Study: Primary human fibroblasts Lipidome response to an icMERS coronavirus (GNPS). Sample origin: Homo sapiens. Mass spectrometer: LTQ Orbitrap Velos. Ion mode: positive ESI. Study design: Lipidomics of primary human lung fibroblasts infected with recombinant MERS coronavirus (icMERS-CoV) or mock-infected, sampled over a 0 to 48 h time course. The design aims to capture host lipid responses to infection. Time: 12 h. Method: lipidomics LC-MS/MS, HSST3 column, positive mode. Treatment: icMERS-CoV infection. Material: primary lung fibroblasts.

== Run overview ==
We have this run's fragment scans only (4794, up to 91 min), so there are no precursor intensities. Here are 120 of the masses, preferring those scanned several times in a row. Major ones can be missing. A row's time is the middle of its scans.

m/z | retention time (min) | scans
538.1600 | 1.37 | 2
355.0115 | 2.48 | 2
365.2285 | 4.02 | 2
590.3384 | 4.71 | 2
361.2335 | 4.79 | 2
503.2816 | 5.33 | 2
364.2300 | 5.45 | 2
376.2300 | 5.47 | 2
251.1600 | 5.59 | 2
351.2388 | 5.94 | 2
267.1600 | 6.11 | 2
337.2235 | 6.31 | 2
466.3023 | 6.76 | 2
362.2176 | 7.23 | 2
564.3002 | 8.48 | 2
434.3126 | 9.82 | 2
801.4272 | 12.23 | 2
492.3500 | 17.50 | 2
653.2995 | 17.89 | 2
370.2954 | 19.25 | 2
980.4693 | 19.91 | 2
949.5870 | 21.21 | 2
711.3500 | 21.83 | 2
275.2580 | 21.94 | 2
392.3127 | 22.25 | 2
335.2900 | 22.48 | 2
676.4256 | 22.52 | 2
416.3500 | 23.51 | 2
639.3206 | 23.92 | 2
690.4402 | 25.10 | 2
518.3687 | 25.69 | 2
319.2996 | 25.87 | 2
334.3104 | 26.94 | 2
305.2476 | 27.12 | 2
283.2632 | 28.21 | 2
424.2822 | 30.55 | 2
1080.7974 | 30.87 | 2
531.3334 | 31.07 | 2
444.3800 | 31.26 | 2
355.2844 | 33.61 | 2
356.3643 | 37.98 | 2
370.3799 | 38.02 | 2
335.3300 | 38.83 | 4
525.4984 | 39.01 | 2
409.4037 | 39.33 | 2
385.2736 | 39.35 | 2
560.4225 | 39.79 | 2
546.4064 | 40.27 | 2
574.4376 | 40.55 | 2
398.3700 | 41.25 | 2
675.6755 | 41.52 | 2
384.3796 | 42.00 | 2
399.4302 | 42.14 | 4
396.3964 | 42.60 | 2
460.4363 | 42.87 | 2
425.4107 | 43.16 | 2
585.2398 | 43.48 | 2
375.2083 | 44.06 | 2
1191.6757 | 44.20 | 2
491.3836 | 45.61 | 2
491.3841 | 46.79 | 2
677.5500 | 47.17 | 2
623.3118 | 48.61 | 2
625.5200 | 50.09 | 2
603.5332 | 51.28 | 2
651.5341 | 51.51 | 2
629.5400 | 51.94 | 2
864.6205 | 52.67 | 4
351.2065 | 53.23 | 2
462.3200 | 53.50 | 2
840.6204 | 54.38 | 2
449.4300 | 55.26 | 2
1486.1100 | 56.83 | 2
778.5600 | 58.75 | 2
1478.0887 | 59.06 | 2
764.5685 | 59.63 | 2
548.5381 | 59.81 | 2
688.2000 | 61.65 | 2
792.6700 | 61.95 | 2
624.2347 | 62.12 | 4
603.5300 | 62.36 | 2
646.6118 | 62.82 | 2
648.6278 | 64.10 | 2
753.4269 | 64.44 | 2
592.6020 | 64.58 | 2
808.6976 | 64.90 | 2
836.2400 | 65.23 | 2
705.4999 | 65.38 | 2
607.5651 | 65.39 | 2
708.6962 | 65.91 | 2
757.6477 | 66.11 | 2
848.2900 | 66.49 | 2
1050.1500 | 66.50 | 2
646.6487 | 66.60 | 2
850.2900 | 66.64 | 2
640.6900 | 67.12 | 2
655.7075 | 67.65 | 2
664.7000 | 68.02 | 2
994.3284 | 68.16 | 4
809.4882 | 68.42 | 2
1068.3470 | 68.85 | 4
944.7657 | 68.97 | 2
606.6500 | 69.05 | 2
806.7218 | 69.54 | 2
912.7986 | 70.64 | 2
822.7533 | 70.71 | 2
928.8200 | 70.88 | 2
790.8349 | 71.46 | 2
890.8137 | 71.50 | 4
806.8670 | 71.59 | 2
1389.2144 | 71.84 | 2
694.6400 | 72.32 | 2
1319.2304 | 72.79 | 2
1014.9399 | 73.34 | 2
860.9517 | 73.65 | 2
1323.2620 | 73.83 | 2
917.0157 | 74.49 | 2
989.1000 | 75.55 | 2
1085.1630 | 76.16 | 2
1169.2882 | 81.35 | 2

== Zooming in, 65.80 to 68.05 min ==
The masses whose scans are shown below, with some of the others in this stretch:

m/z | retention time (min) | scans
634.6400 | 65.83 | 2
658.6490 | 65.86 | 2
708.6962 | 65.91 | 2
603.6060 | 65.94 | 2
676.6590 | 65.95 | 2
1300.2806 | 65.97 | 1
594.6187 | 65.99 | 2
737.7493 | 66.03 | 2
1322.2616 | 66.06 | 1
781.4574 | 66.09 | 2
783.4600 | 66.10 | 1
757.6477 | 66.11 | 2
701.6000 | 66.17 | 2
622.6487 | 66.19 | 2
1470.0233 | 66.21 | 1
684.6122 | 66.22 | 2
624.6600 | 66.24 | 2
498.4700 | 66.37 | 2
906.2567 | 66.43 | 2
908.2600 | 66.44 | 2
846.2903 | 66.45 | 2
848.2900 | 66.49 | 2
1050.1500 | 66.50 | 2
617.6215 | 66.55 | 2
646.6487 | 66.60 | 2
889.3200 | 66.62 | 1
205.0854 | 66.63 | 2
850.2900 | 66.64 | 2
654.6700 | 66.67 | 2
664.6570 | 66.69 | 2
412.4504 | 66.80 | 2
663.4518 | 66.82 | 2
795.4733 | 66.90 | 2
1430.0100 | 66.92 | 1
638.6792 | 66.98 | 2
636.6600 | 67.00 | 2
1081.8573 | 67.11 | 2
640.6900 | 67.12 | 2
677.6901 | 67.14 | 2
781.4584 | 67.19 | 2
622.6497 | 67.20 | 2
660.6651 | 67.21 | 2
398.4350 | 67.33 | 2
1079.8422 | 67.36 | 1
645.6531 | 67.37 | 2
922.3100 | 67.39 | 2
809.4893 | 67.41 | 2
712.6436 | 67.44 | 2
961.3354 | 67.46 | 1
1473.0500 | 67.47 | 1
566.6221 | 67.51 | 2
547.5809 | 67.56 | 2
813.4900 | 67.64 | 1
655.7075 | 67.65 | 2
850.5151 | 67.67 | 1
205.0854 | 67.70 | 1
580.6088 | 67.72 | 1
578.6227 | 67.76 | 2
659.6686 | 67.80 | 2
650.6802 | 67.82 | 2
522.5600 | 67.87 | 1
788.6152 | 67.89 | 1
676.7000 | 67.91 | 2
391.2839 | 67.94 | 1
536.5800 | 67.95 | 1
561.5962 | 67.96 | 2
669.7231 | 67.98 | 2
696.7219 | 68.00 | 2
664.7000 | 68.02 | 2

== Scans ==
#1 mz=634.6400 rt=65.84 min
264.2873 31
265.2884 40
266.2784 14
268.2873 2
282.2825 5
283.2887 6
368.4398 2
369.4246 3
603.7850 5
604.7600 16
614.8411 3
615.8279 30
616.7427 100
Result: Reads as inorganic or metal-containing ion. This scan alone may not settle the call.

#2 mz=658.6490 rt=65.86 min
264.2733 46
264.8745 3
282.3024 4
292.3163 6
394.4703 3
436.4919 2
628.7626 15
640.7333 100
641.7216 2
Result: Ion formula probably C44H84NO2+. Some main peaks are unassigned, so the spectrum may be mixed.

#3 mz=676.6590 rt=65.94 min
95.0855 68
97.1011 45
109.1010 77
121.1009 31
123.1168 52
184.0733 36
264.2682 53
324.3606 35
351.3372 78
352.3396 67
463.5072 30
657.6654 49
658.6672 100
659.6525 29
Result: By mass alone: 123.1168 C9H15+, 121.1009 C9H13+, 109.1010 C8H13+, 97.1011 C7H13+, 95.0855 C7H11+.

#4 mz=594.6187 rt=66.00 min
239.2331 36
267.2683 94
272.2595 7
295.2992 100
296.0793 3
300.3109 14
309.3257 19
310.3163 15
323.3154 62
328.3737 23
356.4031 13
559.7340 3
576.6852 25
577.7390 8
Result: Formula candidates: C39H80NO2+, score 0.56. The first would be C39H79NO2 as [M+H]+. If C39H80NO2+: assigned product ions: 295.2992 C20H39O+, 272.2595 C16H34NO2+, 267.2683 C18H35O+.

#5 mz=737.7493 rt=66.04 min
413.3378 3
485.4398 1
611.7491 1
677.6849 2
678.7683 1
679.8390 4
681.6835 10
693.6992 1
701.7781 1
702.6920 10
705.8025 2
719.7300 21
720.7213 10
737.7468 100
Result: Precursor loses NH3 to 720.7213, C4H8 to 681.6835.

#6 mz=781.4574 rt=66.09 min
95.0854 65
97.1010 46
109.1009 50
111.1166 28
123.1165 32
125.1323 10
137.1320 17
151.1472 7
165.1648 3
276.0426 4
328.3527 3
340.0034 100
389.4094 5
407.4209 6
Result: By mass alone: 137.1320 C10H17+, 125.1323 C9H17+, 123.1165 C9H15+, 111.1166 C8H15+, 109.1009 C8H13+, 97.1010 C7H13+, 95.0854 C7H11+.

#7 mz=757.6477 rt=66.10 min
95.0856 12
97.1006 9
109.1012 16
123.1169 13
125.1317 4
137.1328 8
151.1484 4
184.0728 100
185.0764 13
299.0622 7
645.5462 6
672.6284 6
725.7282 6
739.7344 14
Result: By mass alone: 137.1328 C10H17+, 123.1169 C9H15+, 109.1012 C8H13+, 97.1006 C7H13+, 95.0856 C7H11+.

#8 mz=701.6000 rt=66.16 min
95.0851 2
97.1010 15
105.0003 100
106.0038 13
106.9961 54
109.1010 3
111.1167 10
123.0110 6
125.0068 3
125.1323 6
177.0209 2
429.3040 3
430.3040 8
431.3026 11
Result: By mass alone: 125.1323 C9H17+, 111.1167 C8H15+, 97.1010 C7H13+.

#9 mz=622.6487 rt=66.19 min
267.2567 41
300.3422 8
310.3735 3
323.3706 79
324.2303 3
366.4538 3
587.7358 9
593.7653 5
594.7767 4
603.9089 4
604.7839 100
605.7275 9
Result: Ion formula probably C41H84NO2+. This scan alone may not settle the call.

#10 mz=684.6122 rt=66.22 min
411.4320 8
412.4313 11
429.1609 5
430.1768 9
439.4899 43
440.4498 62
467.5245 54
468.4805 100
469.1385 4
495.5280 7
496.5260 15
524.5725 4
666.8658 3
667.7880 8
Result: The ion is C41H82NO6+. This scan alone may not settle the call.

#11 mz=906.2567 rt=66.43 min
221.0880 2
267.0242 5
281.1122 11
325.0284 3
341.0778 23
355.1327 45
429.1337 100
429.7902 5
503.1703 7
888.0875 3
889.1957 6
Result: Reads as siloxane background ion. This scan alone may not settle the call.

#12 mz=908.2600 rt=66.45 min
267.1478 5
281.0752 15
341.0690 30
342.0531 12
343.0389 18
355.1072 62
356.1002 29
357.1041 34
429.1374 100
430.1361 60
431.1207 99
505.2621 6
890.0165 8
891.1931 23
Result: Reads as siloxane background ion. This scan alone may not settle the call.

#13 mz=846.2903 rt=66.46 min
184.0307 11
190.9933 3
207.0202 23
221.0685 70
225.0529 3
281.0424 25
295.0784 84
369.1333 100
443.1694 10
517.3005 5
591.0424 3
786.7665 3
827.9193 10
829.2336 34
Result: Reads as siloxane background ion. This scan alone may not settle the call.

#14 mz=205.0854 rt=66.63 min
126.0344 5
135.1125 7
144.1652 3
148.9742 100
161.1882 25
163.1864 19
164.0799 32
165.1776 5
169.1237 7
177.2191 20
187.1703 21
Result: The ion is C12H13O3+. This scan alone may not settle the call. Some main peaks are unassigned, so the spectrum may be mixed.

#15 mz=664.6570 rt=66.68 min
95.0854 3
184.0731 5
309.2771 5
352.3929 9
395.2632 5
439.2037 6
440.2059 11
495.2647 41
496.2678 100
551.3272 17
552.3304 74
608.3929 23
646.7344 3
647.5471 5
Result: Ion formula probably C43H86NO3+. Some main peaks are unassigned, so the spectrum may be mixed.

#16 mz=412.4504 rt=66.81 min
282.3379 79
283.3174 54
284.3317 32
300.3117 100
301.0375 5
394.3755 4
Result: The ion is C27H58NO+. This scan alone may not settle the call. Some main peaks are unassigned, so the spectrum may be mixed.

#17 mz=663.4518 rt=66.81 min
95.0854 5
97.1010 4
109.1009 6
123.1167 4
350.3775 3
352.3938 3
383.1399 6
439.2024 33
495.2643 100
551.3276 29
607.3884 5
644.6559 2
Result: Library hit: Tris(2,4-di-tert-butylphenyl)phosphate; C42H63O4P; [M+H]+; CC(C)(C)c1ccc(OP(=O)(Oc2ccc(C(C)(C)C)cc2C(C)(C)C)Oc2ccc(C(C)(C)C)cc2C(C)(C)C)c(C(C)(C)C)c1. Compound class: Organic acids and derivatives / Organic phosphoric acids and derivatives.
Fragment ions: 607.3884: C38H56O4P+ (C4H8 lost); 551.3276: C34H48O4P+; 495.2643: C30H40O4P+; 439.2024: C26H32O4P+; 383.1399: C22H24O4P+

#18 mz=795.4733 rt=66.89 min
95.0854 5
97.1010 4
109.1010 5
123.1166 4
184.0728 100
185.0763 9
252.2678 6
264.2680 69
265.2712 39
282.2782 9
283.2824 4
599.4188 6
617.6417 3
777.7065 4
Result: By mass alone: 109.1010 C8H13+, 95.0854 C7H11+.

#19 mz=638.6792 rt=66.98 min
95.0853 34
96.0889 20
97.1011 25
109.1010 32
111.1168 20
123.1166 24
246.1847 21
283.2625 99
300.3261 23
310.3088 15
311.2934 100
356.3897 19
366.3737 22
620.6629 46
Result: Likely formula C42H87NO2 ([M+H]+, ion C42H88NO2+).
Fragment ions: 356.3897: C23H50NO+; 311.2934: C20H39O2+; 310.3088: C20H40NO+; 300.3261: C19H42NO+; 283.2625: C18H35O2+; 123.1166: C9H15+; 111.1168: C8H15+; 109.1010: C8H13+; 97.1011: C7H13+; 95.0853: C7H11+

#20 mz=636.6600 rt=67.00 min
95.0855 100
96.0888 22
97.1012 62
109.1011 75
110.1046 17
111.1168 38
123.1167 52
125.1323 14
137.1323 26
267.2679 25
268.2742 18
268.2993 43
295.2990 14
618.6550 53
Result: The ion is C42H86NO2+.
Fragment ions: 618.6550: C42H84NO+ (H2O lost); 295.2990: C20H39O+; 268.2993: C18H38N+; 267.2679: C18H35O+; 137.1323: C10H17+; 125.1323: C9H17+; 123.1167: C9H15+; 111.1168: C8H15+; 109.1011: C8H13+; 97.1012: C7H13+; 95.0855: C7H11+

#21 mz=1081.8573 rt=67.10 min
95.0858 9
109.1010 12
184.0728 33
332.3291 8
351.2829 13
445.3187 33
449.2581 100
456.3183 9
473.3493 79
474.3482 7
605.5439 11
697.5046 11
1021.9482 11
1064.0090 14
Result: By mass alone: 109.1010 C8H13+, 95.0858 C7H11+.

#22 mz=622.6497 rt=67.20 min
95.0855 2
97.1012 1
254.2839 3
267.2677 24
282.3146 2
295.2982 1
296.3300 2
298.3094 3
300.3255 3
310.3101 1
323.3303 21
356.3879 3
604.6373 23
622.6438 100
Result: Ion formula probably C41H84NO2+.
Fragment ions: 622.6438: C41H84NO2+ (precursor); 604.6373: C41H82NO+ (H2O lost); 356.3879: C23H50NO+; 323.3303: C22H43O+; 310.3101: C20H40NO+; 300.3255: C19H42NO+; 298.3094: C19H40NO+; 296.3300: C20H42N+; 295.2982: C20H39O+; 282.3146: C19H40N+; 267.2677: C18H35O+; 254.2839: C17H36N+; 97.1012: C7H13+; 95.0855: C7H11+

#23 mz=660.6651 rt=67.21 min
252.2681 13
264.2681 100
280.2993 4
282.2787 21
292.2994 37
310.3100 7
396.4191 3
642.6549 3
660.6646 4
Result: Cer 44:1;O2, C44H87NO3, [M+H-H2O]+; ceramide by its class-specific fragments.
Fragment ions: 660.6646: C44H86NO2+ (precursor); 310.3100: C20H40NO+; 292.2994: C20H38N+; 282.2787: C18H36NO+; 280.2993: C19H38N+; 264.2681: C18H34N+; 252.2681: C17H34N+

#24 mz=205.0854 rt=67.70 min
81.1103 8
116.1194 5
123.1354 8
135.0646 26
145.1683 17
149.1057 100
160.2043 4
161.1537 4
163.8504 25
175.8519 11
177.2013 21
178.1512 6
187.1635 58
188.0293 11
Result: Ion formula probably C12H13O3+. This scan alone may not settle the call. Some main peaks are unassigned, so the spectrum may be mixed.

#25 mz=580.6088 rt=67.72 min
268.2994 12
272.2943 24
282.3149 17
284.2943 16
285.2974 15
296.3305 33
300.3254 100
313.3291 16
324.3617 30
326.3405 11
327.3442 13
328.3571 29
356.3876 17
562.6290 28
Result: Reads as inorganic or metal-containing ion. This scan alone may not settle the call.

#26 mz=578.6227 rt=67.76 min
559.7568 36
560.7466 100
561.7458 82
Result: Ion formula probably C39H80NO+.

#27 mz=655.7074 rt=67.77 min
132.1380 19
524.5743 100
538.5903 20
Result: Reads as inorganic or metal-containing ion.

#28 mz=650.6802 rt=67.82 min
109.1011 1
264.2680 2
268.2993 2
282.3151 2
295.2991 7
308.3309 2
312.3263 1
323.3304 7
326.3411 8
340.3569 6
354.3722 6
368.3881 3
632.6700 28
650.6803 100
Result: Ion formula probably C43H88NO2+.
Fragment ions: 650.6803: C43H88NO2+ (precursor); 632.6700: C43H86NO+ (H2O lost); 368.3881: C24H50NO+; 354.3722: C23H48NO+; 340.3569: C22H46NO+; 326.3411: C21H44NO+; 323.3304: C22H43O+; 312.3263: C20H42NO+; 308.3309: C21H42N+; 295.2991: C20H39O+; 282.3151: C19H40N+; 268.2993: C18H38N+; 264.2680: C18H34N+; 109.1011: C8H13+

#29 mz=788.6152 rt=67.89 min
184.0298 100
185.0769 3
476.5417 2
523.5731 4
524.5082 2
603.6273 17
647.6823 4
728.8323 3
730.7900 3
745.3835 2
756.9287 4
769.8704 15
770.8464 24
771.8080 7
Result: Ion formula probably C44H87NO8P+. Likely class: Glycerophospholipids.

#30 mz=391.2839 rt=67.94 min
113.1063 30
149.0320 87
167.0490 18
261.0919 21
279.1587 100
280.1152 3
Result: Ion formula probably C24H39O4+. Some main peaks are unassigned, so the spectrum may be mixed.

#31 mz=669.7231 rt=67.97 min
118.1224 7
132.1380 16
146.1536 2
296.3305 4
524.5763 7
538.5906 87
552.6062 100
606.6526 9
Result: Reads as inorganic or metal-containing ion. This scan alone may not settle the call.

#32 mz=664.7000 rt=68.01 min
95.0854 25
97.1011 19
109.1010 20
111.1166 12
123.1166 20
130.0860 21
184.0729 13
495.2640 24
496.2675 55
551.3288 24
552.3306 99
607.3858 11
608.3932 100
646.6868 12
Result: Ion formula probably C44H90NO2+. This scan alone may not settle the call.

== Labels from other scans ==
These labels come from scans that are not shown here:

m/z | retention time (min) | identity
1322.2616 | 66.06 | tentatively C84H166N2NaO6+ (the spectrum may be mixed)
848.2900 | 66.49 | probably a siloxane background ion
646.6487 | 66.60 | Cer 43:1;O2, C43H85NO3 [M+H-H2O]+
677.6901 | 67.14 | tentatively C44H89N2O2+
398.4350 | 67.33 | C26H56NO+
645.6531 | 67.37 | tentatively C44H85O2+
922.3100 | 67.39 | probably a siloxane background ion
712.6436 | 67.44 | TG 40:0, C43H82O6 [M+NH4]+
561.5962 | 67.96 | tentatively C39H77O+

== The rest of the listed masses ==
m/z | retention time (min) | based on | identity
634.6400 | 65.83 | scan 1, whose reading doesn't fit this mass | no label
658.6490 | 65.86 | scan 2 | tentatively C44H84NO2+ (the spectrum may be mixed)
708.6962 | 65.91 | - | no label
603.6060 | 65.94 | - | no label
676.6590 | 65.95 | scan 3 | no label
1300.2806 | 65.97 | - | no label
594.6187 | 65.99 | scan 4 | no label
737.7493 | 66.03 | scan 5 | no label
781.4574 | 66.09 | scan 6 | no label
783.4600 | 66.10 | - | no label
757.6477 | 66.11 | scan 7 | no label
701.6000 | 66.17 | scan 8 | no label
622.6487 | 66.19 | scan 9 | tentatively C41H84NO2+
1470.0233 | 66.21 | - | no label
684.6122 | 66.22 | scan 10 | probably C41H82NO6+
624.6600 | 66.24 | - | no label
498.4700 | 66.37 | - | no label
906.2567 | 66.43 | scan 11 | probably a siloxane background ion
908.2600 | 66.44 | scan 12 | probably a siloxane background ion
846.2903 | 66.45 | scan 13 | probably a siloxane background ion
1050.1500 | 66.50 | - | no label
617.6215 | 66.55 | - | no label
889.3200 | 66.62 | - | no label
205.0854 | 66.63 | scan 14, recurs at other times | probably C12H13O3+ (the spectrum may be mixed) (perhaps background, or a peak's tail)
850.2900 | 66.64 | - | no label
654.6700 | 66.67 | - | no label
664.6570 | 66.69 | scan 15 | tentatively C43H86NO3+ (the spectrum may be mixed)
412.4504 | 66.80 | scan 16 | probably C27H58NO+ (the spectrum may be mixed)
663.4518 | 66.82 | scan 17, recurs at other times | putatively Tris(2,4-di-tert-butylphenyl)phosphate, C42H63O4P [M+H]+, usually a lab contaminant (perhaps background, or a peak's tail)
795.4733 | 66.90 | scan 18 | no label
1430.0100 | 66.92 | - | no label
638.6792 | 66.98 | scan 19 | probably C42H87NO2 [M+H]+
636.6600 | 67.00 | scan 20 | C42H86NO2+
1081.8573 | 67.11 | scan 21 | no label
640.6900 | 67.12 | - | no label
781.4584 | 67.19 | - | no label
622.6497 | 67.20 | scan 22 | tentatively C41H84NO2+
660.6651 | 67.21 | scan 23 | Cer 44:1;O2, C44H87NO3 [M+H-H2O]+
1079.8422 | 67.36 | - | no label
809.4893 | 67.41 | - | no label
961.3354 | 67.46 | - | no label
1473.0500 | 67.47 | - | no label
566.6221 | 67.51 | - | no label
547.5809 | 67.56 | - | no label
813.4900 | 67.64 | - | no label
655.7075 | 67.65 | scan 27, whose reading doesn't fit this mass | no label
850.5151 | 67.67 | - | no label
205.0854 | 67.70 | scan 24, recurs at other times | tentatively C12H13O3+ (the spectrum may be mixed) (perhaps background, or a peak's tail)
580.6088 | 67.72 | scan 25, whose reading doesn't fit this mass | no label
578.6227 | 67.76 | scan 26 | tentatively C39H80NO+
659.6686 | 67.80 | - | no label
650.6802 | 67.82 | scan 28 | tentatively C43H88NO2+
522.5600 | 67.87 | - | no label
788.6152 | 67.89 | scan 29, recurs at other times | tentatively C44H87NO8P+ (perhaps background, or a peak's tail)
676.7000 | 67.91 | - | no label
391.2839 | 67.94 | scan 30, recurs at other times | tentatively C24H39O4+ (the spectrum may be mixed) (perhaps background, or a peak's tail)
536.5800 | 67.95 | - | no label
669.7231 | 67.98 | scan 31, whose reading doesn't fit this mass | no label
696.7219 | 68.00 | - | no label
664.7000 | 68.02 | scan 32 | tentatively C44H90NO2+